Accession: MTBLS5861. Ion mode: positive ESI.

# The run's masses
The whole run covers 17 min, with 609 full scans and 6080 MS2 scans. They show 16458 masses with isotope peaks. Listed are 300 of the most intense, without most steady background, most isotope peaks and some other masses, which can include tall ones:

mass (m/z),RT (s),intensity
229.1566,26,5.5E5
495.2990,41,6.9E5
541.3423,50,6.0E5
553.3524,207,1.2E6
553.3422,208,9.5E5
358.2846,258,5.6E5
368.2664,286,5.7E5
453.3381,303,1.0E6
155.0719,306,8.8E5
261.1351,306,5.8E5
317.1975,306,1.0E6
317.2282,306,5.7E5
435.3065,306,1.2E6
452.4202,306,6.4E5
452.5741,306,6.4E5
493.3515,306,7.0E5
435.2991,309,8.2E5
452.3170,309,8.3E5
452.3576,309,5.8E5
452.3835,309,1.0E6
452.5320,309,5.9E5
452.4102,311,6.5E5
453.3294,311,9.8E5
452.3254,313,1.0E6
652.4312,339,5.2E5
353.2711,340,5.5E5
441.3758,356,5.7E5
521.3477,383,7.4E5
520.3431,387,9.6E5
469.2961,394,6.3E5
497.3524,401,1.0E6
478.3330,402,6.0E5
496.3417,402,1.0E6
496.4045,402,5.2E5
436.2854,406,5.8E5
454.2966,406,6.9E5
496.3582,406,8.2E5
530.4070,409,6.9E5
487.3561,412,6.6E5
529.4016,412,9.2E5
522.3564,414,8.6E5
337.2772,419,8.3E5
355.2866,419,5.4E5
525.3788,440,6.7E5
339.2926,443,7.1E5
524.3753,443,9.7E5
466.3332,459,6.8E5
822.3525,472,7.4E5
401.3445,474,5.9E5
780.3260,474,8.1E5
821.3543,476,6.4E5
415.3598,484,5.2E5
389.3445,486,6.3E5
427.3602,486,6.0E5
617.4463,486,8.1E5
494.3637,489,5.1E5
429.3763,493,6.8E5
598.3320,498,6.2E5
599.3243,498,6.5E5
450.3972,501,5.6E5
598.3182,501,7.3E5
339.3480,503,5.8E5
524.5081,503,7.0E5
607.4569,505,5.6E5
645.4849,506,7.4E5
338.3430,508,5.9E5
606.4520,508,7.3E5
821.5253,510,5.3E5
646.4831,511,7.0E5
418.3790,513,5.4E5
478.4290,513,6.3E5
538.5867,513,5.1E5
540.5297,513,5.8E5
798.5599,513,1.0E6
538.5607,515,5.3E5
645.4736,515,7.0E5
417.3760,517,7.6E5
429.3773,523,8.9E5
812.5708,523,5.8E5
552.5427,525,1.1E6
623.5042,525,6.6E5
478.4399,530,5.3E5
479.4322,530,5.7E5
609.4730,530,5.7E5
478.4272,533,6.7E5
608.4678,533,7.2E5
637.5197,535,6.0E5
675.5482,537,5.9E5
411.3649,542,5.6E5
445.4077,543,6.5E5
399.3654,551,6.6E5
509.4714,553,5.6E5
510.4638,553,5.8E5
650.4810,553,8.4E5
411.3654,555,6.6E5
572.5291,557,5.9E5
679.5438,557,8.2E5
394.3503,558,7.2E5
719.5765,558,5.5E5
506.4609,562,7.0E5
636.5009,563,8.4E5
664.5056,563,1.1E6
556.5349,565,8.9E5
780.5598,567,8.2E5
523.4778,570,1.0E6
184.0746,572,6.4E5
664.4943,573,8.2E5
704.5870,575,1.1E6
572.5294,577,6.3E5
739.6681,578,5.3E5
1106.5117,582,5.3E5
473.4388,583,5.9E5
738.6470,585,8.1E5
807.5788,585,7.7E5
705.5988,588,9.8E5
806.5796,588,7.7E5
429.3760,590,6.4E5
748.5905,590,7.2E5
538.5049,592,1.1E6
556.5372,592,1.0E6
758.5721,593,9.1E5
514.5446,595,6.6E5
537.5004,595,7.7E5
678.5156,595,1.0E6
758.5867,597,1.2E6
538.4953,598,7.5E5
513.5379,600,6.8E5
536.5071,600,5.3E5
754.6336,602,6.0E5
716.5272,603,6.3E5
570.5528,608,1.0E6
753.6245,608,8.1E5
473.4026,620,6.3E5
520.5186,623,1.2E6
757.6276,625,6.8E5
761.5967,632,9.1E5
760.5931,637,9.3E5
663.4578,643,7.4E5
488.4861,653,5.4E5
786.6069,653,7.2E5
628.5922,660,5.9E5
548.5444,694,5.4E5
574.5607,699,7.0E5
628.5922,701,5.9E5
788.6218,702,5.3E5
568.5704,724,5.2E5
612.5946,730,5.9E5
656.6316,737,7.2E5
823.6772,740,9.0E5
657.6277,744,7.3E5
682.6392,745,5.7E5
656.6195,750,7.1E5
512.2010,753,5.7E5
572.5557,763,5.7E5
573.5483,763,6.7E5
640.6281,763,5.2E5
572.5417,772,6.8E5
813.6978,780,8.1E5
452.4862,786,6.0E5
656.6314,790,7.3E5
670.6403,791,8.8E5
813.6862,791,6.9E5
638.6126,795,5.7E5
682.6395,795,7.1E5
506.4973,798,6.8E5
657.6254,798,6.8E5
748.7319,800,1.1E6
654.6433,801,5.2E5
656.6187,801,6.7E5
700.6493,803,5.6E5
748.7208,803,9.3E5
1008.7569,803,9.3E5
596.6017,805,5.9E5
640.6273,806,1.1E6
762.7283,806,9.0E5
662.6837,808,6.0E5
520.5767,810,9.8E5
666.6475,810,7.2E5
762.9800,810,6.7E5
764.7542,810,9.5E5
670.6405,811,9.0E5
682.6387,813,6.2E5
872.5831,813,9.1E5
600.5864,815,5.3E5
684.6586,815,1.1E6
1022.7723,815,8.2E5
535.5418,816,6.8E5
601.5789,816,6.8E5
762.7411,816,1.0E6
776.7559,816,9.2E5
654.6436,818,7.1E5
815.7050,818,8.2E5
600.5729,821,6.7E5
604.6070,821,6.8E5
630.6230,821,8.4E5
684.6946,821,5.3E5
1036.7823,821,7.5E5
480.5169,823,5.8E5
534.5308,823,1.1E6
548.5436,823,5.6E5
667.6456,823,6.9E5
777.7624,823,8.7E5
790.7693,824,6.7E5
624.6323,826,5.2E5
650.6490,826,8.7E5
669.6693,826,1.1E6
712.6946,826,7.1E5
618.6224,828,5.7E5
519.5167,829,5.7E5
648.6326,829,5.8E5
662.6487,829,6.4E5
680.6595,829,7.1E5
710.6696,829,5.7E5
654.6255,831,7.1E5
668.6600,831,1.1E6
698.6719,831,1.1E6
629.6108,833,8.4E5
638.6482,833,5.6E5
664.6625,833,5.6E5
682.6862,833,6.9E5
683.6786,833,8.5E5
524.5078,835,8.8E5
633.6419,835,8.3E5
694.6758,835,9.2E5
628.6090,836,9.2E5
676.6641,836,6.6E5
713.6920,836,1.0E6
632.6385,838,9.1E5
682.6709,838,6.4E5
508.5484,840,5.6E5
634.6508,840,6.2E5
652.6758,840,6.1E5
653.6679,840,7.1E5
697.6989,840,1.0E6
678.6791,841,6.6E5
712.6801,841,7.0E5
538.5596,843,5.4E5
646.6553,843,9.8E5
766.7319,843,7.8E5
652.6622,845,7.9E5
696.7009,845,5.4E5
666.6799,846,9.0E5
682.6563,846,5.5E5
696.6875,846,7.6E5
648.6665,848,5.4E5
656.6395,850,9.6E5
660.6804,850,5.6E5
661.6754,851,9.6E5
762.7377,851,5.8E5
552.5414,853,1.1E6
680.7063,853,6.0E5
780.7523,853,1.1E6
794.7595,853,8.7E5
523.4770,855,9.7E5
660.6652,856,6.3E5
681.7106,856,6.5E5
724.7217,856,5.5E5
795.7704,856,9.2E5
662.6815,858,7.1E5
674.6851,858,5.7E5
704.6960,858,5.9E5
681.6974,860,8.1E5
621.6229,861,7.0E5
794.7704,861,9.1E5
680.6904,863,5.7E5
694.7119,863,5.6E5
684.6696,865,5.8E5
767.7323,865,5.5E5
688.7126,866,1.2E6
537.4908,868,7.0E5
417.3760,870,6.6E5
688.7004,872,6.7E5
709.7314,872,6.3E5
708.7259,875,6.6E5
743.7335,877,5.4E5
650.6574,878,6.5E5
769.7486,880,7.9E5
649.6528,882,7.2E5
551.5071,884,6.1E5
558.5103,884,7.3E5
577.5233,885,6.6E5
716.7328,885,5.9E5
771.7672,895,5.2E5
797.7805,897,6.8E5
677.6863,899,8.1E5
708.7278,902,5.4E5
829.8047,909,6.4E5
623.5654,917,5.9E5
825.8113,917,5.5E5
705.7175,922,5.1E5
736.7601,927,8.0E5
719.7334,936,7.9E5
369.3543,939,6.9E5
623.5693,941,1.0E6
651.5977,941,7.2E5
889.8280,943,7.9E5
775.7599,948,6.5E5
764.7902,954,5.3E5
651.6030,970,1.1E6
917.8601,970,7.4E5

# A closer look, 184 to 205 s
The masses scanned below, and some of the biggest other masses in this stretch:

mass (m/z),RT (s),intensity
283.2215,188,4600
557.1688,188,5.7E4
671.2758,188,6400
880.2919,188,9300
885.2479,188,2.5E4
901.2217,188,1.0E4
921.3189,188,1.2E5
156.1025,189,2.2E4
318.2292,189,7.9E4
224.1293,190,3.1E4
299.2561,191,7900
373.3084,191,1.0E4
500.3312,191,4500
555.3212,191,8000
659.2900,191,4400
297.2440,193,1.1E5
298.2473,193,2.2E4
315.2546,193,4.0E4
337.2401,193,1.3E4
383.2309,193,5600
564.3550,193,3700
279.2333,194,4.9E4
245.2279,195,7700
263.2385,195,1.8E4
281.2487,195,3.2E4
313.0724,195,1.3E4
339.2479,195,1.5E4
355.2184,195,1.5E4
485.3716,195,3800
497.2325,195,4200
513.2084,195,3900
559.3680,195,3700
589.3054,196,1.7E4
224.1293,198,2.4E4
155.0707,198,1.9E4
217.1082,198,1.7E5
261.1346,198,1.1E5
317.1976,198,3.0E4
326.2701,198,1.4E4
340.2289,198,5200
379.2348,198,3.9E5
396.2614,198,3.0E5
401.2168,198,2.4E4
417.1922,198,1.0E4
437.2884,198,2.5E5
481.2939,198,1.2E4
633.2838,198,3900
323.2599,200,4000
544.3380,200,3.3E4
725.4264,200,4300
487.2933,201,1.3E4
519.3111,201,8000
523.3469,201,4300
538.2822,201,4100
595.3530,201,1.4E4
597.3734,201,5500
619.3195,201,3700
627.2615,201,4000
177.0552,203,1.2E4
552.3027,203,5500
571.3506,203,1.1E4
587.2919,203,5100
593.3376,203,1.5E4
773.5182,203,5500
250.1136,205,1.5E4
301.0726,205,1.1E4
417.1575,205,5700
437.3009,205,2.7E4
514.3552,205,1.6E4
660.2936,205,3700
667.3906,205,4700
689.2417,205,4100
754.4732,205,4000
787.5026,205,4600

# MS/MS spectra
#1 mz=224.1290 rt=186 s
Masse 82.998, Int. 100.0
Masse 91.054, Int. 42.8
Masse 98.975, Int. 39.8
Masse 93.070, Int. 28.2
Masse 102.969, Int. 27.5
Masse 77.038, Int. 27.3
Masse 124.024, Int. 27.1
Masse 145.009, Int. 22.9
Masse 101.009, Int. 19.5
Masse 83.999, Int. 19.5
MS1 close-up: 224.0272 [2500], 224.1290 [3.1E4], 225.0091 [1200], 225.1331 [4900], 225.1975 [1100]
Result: Ion formula probably C12H18NO3+. Much of the strong signal is not assigned to this ion.

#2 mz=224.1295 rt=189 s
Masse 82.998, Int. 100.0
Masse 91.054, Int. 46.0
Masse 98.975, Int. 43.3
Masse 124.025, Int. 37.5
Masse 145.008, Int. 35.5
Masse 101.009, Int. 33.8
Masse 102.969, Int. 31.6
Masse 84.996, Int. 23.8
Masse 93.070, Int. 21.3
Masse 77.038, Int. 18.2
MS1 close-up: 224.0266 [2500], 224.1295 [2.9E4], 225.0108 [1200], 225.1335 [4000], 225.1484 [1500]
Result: Ion formula probably C12H18NO3+. Much of the strong signal is not assigned to this ion.

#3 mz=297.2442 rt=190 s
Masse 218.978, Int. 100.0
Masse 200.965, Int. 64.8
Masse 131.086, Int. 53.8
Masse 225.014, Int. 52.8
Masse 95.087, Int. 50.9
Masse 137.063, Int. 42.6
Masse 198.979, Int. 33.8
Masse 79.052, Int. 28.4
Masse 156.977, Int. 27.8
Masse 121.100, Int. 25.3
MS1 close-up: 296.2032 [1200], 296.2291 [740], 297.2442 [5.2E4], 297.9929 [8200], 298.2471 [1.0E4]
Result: Ion formula probably C18H33O3+. Much of the strong signal is not assigned to this ion.

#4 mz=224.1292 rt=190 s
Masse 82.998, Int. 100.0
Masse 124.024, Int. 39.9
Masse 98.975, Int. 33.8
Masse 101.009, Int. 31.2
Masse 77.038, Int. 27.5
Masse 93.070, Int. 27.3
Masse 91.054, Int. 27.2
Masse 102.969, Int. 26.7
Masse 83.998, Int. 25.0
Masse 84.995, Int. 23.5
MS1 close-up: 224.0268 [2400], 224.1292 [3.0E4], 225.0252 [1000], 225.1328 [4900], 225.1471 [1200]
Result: Ion formula probably C12H18NO3+. Much of the strong signal is not assigned to this ion.

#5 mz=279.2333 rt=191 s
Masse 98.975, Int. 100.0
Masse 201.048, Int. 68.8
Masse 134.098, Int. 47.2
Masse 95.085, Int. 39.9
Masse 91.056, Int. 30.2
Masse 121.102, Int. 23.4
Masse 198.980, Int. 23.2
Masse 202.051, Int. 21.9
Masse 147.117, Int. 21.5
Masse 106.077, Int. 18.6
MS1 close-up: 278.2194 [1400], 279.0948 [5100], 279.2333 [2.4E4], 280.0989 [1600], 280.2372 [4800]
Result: Ion formula probably C18H31O2+. Much of the strong signal is not assigned to this ion.

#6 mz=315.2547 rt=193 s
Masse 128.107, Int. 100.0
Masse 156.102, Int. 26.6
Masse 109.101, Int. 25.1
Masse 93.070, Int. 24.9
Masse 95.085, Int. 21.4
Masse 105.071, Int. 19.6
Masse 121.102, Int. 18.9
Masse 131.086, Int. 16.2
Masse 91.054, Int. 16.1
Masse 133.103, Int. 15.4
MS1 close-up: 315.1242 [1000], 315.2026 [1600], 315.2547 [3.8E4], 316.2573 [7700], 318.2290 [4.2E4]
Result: Ion formula probably C18H35O4+. Much of the strong signal is not assigned to this ion.

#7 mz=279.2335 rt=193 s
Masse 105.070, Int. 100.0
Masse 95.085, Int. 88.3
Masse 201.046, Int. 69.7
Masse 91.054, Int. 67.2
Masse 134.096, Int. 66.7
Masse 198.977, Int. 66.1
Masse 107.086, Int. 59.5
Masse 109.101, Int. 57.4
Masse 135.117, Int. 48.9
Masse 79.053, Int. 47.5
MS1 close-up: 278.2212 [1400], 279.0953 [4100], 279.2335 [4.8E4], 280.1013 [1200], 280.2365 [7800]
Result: Ion formula C18H31O2+; adduct and structure open.

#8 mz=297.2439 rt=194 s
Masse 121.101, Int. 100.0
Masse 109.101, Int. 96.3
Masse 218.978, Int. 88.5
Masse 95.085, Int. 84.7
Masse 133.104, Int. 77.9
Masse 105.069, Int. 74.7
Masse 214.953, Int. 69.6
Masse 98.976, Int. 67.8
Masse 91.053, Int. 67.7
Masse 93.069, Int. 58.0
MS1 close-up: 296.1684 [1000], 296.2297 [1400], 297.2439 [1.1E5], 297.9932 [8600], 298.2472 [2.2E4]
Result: Ion formula probably C18H33O3+.

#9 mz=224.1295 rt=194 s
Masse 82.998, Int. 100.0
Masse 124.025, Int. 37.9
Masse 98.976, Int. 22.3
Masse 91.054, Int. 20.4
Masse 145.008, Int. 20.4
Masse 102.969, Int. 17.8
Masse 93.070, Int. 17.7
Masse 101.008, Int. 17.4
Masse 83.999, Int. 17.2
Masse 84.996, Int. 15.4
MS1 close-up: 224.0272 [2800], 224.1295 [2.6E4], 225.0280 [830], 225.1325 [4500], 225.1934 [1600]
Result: Ion formula probably C12H18NO3+. Much of the strong signal is not assigned to this ion.

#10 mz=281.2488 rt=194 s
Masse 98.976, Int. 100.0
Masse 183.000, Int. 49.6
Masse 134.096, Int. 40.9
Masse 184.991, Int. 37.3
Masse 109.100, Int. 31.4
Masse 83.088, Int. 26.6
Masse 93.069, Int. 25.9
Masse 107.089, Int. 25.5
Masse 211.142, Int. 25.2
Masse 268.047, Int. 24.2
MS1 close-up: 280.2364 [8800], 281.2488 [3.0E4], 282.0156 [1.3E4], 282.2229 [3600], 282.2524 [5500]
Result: Ion formula probably C18H33O2+. A better scan would help confirm this. Much of the strong signal is not assigned to this ion.

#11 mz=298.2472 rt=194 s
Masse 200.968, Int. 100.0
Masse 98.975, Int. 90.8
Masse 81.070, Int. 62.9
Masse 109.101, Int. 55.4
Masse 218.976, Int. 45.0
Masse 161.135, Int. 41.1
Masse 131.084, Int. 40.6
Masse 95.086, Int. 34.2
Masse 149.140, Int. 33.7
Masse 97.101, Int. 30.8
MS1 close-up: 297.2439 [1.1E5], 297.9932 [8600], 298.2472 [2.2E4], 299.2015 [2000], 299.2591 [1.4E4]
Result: Ion formula probably C18H33O3+. The selected precursor is its M+1 isotope peak.

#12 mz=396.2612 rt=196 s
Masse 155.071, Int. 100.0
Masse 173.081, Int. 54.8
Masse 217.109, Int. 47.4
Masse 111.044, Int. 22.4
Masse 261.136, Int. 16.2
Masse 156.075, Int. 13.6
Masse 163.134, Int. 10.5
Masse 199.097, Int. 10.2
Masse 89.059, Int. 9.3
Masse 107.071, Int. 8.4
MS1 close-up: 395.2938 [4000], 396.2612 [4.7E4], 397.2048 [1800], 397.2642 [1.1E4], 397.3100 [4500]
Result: C18H38NO8+; most likely C18H34O8 as [M+NH4]+. No structure assigned. Confidence 0.95.
Ranked candidates for C18H34O8 [M+NH4]+:
- CCCCOCCOCCOC(=O)CCCCC(=O)OCCOCCO (in silico) (0.19)
- other (0.81)
Assigned peaks:
- 217.109 C10H17O5+
- 199.097 C10H15O4+
- 173.081 C8H13O4+
- 163.134 C8H19O3+
- 155.071 C8H11O3+
- 111.044 C6H7O2+
- 107.071 C4H11O3+
- 89.059 C4H9O2+

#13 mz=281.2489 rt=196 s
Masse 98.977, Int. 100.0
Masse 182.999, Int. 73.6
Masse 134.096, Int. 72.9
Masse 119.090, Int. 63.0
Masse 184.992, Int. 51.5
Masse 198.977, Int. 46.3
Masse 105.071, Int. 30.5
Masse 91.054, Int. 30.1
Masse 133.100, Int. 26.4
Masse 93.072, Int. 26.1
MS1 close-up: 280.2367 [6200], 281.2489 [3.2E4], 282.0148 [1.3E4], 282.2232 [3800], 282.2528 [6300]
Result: Ion formula probably C18H33O2+. Much of the strong signal is not assigned to this ion.

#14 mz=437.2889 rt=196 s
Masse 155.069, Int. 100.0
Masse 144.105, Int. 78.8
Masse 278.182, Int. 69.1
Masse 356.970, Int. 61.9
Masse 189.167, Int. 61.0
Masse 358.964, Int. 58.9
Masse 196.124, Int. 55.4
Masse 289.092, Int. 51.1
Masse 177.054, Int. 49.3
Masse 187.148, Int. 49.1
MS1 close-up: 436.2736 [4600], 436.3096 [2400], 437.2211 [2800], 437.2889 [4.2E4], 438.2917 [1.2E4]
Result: Ion formula C20H41N2O8+; adduct and structure open. Another ion of the same compound would help confirm this. Much of the strong signal is not assigned to this ion.

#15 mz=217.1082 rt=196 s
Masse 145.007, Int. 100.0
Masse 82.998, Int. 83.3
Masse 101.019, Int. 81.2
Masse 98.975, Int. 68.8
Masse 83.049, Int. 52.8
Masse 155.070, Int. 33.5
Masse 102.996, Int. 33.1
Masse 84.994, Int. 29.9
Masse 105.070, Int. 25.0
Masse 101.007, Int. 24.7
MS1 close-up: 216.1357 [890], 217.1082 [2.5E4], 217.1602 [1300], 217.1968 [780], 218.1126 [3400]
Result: Appears at about the same time as scan 12, whose fragments include this mass, so it may be a piece broken off in the ion source. Without that clue: Ion formula probably C10H17O5+. This spectrum alone may not be enough to confirm it. Much of the strong signal is not assigned to this ion.

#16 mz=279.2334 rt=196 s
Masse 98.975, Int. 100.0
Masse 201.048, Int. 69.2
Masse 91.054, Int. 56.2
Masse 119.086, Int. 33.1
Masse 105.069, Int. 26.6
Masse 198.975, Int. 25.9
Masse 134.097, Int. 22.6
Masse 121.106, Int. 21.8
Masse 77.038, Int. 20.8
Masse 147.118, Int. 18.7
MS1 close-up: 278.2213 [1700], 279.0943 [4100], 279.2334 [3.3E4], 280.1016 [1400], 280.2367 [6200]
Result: Ion formula probably C18H31O2+. Much of the strong signal is not assigned to this ion.

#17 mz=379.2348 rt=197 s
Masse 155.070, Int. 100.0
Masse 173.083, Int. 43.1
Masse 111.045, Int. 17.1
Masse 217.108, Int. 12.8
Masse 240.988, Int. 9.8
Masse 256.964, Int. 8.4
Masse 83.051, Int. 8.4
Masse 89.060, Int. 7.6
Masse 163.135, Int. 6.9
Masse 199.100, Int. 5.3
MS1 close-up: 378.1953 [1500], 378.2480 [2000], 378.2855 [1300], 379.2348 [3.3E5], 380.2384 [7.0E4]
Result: Ion formula probably C18H35O8+. Confidence 0.58.
Ranked candidates for C18H34O8 [M+H]+:
- bis[2-(2-ethoxyethoxy)ethyl] hexanedioate, CCOCCOCCOC(=O)CCCCC(=O)OCCOCCOCC (0.20)
- bis(2-butylperoxyethyl) hexanedioate, CCCCOOCCOC(=O)CCCCC(=O)OCCOOCCCC (0.11)
- CCCCOCCOCCOCCOCCOC(=O)CCCCC(=O)O (0.08)
- CCCOCCOCCOC(=O)CCCCC(=O)OCCOCCOC (0.04)
- bis[2-(2-ethoxyethoxy)ethyl] 3-methylpentanedioate, CCOCCOCCOC(=O)CC(C)CC(=O)OCCOCCOCC (0.03)
- other (0.54)
Assigned peaks:
- 217.108 C10H17O5+
- 173.083 C8H13O4+
- 155.070 C8H11O3+
- 111.045 C6H7O2+
- 89.060 C4H9O2+

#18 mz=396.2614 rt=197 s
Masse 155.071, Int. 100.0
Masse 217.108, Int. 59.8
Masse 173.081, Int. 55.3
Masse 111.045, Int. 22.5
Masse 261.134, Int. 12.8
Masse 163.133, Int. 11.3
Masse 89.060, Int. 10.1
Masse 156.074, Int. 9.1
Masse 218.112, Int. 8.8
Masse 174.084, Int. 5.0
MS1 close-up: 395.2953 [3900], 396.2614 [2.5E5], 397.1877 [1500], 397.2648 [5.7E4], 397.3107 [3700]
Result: C18H38NO8+; most likely C18H34O8 as [M+NH4]+. No structure assigned. Confidence 0.97.
Ranked candidates for C18H34O8 [M+NH4]+:
- CCCCOCCOCCOC(=O)CCCCC(=O)OCCOCCO (in silico) (0.19)
- other (0.81)
Assigned peaks:
- 217.108 C10H17O5+
- 173.081 C8H13O4+
- 163.133 C8H19O3+
- 155.071 C8H11O3+
- 111.045 C6H7O2+
- 89.060 C4H9O2+

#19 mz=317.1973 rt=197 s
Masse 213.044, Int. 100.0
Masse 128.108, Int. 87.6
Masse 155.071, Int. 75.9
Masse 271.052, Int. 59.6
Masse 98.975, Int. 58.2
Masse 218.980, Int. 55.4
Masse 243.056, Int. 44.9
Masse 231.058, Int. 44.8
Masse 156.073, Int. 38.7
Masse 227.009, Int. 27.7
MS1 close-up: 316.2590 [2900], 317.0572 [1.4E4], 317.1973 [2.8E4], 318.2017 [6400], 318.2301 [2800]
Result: Unassigned.

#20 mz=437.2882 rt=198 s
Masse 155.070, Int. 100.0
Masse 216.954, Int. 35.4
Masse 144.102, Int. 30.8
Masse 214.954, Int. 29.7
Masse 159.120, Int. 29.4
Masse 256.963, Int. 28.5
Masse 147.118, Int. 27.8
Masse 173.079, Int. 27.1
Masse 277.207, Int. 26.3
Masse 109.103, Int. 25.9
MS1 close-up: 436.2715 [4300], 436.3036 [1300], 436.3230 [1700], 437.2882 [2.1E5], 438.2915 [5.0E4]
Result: Ion formula C20H41N2O8+; adduct and structure open. Another ion of the same compound would help confirm this.

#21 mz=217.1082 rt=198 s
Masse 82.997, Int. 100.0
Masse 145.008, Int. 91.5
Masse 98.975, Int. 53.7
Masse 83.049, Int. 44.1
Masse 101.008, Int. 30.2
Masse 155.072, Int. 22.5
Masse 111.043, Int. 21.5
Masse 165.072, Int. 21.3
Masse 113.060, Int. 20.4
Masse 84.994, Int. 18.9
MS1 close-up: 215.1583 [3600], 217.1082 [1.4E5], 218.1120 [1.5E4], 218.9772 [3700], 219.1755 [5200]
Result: Comes out with scan 12, whose fragments include this mass, so it may be a piece broken off in the ion source. Going by this scan only: Ion formula probably C10H17O5+. This spectrum alone may not be enough to confirm it. Much of the strong signal is not assigned to this ion.

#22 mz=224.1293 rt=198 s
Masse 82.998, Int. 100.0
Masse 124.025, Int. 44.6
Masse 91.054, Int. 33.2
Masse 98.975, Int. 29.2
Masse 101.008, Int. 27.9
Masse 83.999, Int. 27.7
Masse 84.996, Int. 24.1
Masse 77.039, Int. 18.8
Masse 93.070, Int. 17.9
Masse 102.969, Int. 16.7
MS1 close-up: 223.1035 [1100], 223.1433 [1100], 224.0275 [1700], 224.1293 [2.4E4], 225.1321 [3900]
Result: Ion formula probably C12H18NO3+. Much of the strong signal is not assigned to this ion.

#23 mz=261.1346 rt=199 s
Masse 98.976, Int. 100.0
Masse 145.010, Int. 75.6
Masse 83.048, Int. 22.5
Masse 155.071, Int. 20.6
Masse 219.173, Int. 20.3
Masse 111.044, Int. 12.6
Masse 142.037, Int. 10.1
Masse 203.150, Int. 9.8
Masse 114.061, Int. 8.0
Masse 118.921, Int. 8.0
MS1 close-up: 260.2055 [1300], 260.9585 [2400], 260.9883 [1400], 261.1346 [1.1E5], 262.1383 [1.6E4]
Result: Fragments with one fitting formula: 155.071 C8H11O3+.

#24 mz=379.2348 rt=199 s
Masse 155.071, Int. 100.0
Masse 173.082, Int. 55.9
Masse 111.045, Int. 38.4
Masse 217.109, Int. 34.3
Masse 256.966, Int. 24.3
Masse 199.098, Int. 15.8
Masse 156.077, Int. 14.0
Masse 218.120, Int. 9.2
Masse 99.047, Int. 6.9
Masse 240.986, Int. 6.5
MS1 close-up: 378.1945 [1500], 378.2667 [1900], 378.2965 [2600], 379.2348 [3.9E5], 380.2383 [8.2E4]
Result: Ion formula probably C18H35O8+. Confidence 0.58.
Ranked candidates for C18H34O8 [M+H]+:
- bis[2-(2-ethoxyethoxy)ethyl] hexanedioate, CCOCCOCCOC(=O)CCCCC(=O)OCCOCCOCC (0.21)
- bis(2-butylperoxyethyl) hexanedioate, CCCCOOCCOC(=O)CCCCC(=O)OCCOOCCCC (0.08)
- bis[2-(2-ethoxyethoxy)ethyl] 3-methylpentanedioate, CCOCCOCCOC(=O)CC(C)CC(=O)OCCOCCOCC (0.05)
- bis[2-(2-ethoxyethoxy)ethyl] 2-methylpentanedioate, CCOCCOCCOC(=O)CCC(C)C(=O)OCCOCCOCC (0.05)
- CCCOCCOCCOC(=O)CCCCC(=O)OCCOCCOC (0.05)
- other (0.56)
Assigned peaks:
- 199.098 C10H15O4+
- 173.082 C8H13O4+
- 155.071 C8H11O3+
- 111.045 C6H7O2+

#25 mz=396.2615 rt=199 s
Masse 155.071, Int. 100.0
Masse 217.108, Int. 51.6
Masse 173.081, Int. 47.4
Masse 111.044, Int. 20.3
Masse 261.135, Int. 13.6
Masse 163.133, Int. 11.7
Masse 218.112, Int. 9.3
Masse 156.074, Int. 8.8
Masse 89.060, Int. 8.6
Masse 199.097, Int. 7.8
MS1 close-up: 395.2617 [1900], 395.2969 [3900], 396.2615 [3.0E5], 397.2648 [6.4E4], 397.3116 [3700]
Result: C18H38NO8+; most likely C18H34O8 as [M+NH4]+. No structure assigned. Confidence 0.97.
Ranked candidates for C18H34O8 [M+NH4]+:
- CCCCOCCOCCOC(=O)CCCCC(=O)OCCOCCO (in silico) (0.19)
- other (0.81)
Assigned peaks:
- 217.108 C10H17O5+
- 199.097 C10H15O4+
- 173.081 C8H13O4+
- 163.133 C8H19O3+
- 155.071 C8H11O3+
- 111.044 C6H7O2+
- 89.060 C4H9O2+

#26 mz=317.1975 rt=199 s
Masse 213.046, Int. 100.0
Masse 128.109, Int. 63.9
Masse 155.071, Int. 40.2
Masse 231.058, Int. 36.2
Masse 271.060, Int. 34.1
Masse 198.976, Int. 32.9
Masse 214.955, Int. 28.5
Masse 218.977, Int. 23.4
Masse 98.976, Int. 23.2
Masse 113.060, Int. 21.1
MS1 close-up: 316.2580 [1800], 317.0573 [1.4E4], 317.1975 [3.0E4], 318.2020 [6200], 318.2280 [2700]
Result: Fragments with one fitting formula: 155.071 C8H11O3+, 128.109 C7H14NO+.

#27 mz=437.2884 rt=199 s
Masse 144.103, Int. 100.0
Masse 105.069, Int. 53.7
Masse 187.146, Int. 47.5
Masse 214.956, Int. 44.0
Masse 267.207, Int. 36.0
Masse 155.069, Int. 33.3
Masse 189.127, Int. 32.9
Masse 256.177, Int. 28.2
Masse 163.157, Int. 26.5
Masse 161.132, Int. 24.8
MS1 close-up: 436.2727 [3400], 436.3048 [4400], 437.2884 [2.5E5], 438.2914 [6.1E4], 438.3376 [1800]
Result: Ion formula C20H41N2O8+; adduct and structure open. Another ion of the same compound would help confirm this.

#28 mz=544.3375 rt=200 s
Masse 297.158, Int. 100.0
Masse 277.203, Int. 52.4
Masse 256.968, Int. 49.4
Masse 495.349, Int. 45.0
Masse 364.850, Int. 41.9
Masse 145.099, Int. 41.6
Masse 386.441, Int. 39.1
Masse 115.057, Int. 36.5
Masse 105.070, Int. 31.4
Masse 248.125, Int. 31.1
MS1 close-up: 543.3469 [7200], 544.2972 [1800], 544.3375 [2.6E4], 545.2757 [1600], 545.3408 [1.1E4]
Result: Fragments with one fitting formula: 105.070 C8H9+.

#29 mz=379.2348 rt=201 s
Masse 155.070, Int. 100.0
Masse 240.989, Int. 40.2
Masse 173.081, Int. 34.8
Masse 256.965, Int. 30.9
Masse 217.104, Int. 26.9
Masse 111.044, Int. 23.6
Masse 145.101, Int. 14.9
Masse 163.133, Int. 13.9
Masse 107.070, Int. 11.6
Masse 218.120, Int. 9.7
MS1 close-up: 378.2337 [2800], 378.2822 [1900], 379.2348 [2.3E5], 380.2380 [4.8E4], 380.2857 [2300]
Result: Ion formula probably C18H35O8+. Confidence 0.81.
Ranked candidates for C18H34O8 [M+H]+:
- bis[2-(2-ethoxyethoxy)ethyl] hexanedioate, CCOCCOCCOC(=O)CCCCC(=O)OCCOCCOCC (0.18)
- CCCCOCCOCCOCCOCCOC(=O)CCCCC(=O)O (0.12)
- bis(2-butylperoxyethyl) hexanedioate, CCCCOOCCOC(=O)CCCCC(=O)OCCOOCCCC (0.11)
- CCCOCCOCCOC(=O)CCCCC(=O)OCCOCCOC (0.06)
- CCCCOCCOCCOC(=O)CCC(=O)OCCOCCOCC (0.04)
- other (0.49)
Assigned peaks:
- 173.081 C8H13O4+
- 163.133 C8H19O3+
- 155.070 C8H11O3+
- 145.101 C11H13+
- 111.044 C6H7O2+
- 107.070 C4H11O3+

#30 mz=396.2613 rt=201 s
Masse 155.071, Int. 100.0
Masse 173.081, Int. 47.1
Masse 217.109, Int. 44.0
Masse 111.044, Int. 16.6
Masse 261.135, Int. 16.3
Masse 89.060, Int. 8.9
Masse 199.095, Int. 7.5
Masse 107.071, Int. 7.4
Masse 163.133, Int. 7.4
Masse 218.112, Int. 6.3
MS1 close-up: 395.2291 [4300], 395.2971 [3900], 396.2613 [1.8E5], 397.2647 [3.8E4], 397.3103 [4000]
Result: C18H38NO8+; most likely C18H34O8 as [M+NH4]+. No structure assigned. Confidence 0.96.
Ranked candidates for C18H34O8 [M+NH4]+:
- CCCCOCCOCCOC(=O)CCCCC(=O)OCCOCCO (in silico) (0.19)
- other (0.81)
Assigned peaks:
- 217.109 C10H17O5+
- 173.081 C8H13O4+
- 163.133 C8H19O3+
- 155.071 C8H11O3+
- 111.044 C6H7O2+
- 107.071 C4H11O3+
- 89.060 C4H9O2+

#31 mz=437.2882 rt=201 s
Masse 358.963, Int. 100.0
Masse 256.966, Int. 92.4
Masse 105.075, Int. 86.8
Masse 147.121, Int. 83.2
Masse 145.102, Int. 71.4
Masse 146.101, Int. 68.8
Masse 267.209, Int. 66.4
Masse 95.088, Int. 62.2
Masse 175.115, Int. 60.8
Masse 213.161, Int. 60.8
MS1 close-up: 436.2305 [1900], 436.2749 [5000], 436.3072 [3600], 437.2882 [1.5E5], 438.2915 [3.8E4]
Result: Ion formula C20H41N2O8+; adduct and structure open. Another ion of the same compound would help confirm this.

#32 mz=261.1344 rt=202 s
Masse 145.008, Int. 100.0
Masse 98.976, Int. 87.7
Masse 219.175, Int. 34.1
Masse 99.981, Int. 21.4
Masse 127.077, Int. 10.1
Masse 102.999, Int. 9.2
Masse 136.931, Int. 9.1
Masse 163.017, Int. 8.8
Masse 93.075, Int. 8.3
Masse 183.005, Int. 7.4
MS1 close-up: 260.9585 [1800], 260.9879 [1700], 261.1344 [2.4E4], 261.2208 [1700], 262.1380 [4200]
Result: Fragments with one fitting formula: 127.077 C7H11O2+.

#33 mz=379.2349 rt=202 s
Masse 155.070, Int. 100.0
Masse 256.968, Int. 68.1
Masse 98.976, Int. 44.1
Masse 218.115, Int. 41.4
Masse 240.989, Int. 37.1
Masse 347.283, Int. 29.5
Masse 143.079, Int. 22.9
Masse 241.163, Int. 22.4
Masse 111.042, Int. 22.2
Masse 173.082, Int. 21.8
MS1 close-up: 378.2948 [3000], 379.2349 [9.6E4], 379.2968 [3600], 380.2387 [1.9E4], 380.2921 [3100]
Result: Ion formula C18H35O8+; adduct and structure open. Another ion of the same compound would help confirm this.

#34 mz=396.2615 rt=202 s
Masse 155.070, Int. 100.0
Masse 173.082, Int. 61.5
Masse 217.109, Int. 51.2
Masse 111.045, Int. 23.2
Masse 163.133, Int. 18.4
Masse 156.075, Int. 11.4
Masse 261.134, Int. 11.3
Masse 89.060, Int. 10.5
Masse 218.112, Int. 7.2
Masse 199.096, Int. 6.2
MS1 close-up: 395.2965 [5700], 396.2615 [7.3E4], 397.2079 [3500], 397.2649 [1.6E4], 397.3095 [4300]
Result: Ion formula C18H38NO8+; adduct and structure open. Confidence 1.00.
Assigned peaks:
- 217.109 C13H15NO2+•
- 173.082 C8H13O4+
- 163.133 C8H19O3+
- 155.070 C8H11O3+
- 111.045 C6H7O2+
- 89.060 C4H9O2+

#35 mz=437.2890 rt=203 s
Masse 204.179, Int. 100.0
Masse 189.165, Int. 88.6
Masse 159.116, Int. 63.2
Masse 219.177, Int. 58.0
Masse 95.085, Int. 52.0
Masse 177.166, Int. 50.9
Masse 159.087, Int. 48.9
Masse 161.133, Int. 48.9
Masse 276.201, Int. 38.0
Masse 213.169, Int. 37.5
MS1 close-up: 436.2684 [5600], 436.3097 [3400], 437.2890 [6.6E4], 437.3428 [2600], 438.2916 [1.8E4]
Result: Ion formula C20H41N2O8+; adduct and structure open. Another ion of the same compound would help confirm this.

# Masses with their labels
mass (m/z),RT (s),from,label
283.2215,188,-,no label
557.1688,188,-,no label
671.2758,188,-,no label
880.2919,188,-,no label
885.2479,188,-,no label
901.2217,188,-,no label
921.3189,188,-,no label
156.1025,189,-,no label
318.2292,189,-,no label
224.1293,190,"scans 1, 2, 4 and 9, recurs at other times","tentatively C12H18NO3+ (the spectrum may be mixed) (perhaps background, or a peak's tail)"
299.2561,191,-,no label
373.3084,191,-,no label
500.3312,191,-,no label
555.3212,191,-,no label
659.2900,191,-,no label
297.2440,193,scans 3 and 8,tentatively C18H33O3+ (the spectrum may be mixed)
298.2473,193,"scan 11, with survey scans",probably an isotope peak of 297.2440
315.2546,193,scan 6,tentatively C18H35O4+ (the spectrum may be mixed)
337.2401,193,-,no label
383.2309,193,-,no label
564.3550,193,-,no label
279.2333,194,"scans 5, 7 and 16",tentatively C18H31O2+ (the spectrum may be mixed)
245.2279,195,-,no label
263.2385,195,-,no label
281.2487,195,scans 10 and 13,tentatively C18H33O2+ (the spectrum may be mixed)
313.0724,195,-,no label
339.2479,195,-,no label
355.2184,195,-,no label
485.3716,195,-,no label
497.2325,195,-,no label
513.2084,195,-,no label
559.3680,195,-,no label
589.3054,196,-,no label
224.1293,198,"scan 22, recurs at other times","tentatively C12H18NO3+ (the spectrum may be mixed) (perhaps background, or a peak's tail)"
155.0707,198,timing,probably an in-source fragment of the molecule that gives 396.2614 (C18H34O8)
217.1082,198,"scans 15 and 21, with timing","C10H17O5+, probably an in-source fragment of the molecule that gives 396.2614 (C18H34O8)"
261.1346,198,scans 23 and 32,no label
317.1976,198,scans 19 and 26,no label
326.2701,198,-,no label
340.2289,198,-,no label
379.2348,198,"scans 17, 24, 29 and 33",tentatively C18H35O8+
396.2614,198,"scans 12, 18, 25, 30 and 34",probably C18H34O8 [M+NH4]+
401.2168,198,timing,probably [M+Na]+ of the molecule that gives 396.2614 (C18H34O8)
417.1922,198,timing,probably [M+K]+ of the molecule that gives 396.2614 (C18H34O8)
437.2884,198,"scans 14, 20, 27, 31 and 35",probably C20H41N2O8+ (the spectrum may be mixed)
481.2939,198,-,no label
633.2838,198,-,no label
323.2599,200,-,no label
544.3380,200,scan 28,no label
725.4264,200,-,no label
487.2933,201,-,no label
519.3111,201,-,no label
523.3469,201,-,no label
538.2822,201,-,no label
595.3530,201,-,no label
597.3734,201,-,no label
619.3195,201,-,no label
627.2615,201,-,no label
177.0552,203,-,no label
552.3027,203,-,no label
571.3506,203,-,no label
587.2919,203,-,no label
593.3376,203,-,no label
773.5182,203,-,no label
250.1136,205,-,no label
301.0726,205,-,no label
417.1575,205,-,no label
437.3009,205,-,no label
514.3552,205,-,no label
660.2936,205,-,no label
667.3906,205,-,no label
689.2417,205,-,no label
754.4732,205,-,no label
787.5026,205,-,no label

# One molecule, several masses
- At 198 s, 5 masses probably come from one molecule, C18H34O8: 396.2614 [M+NH4]+, 401.2168 [M+Na]+, 417.1922 [M+K]+, 155.0707 fragment and 217.1082 fragment.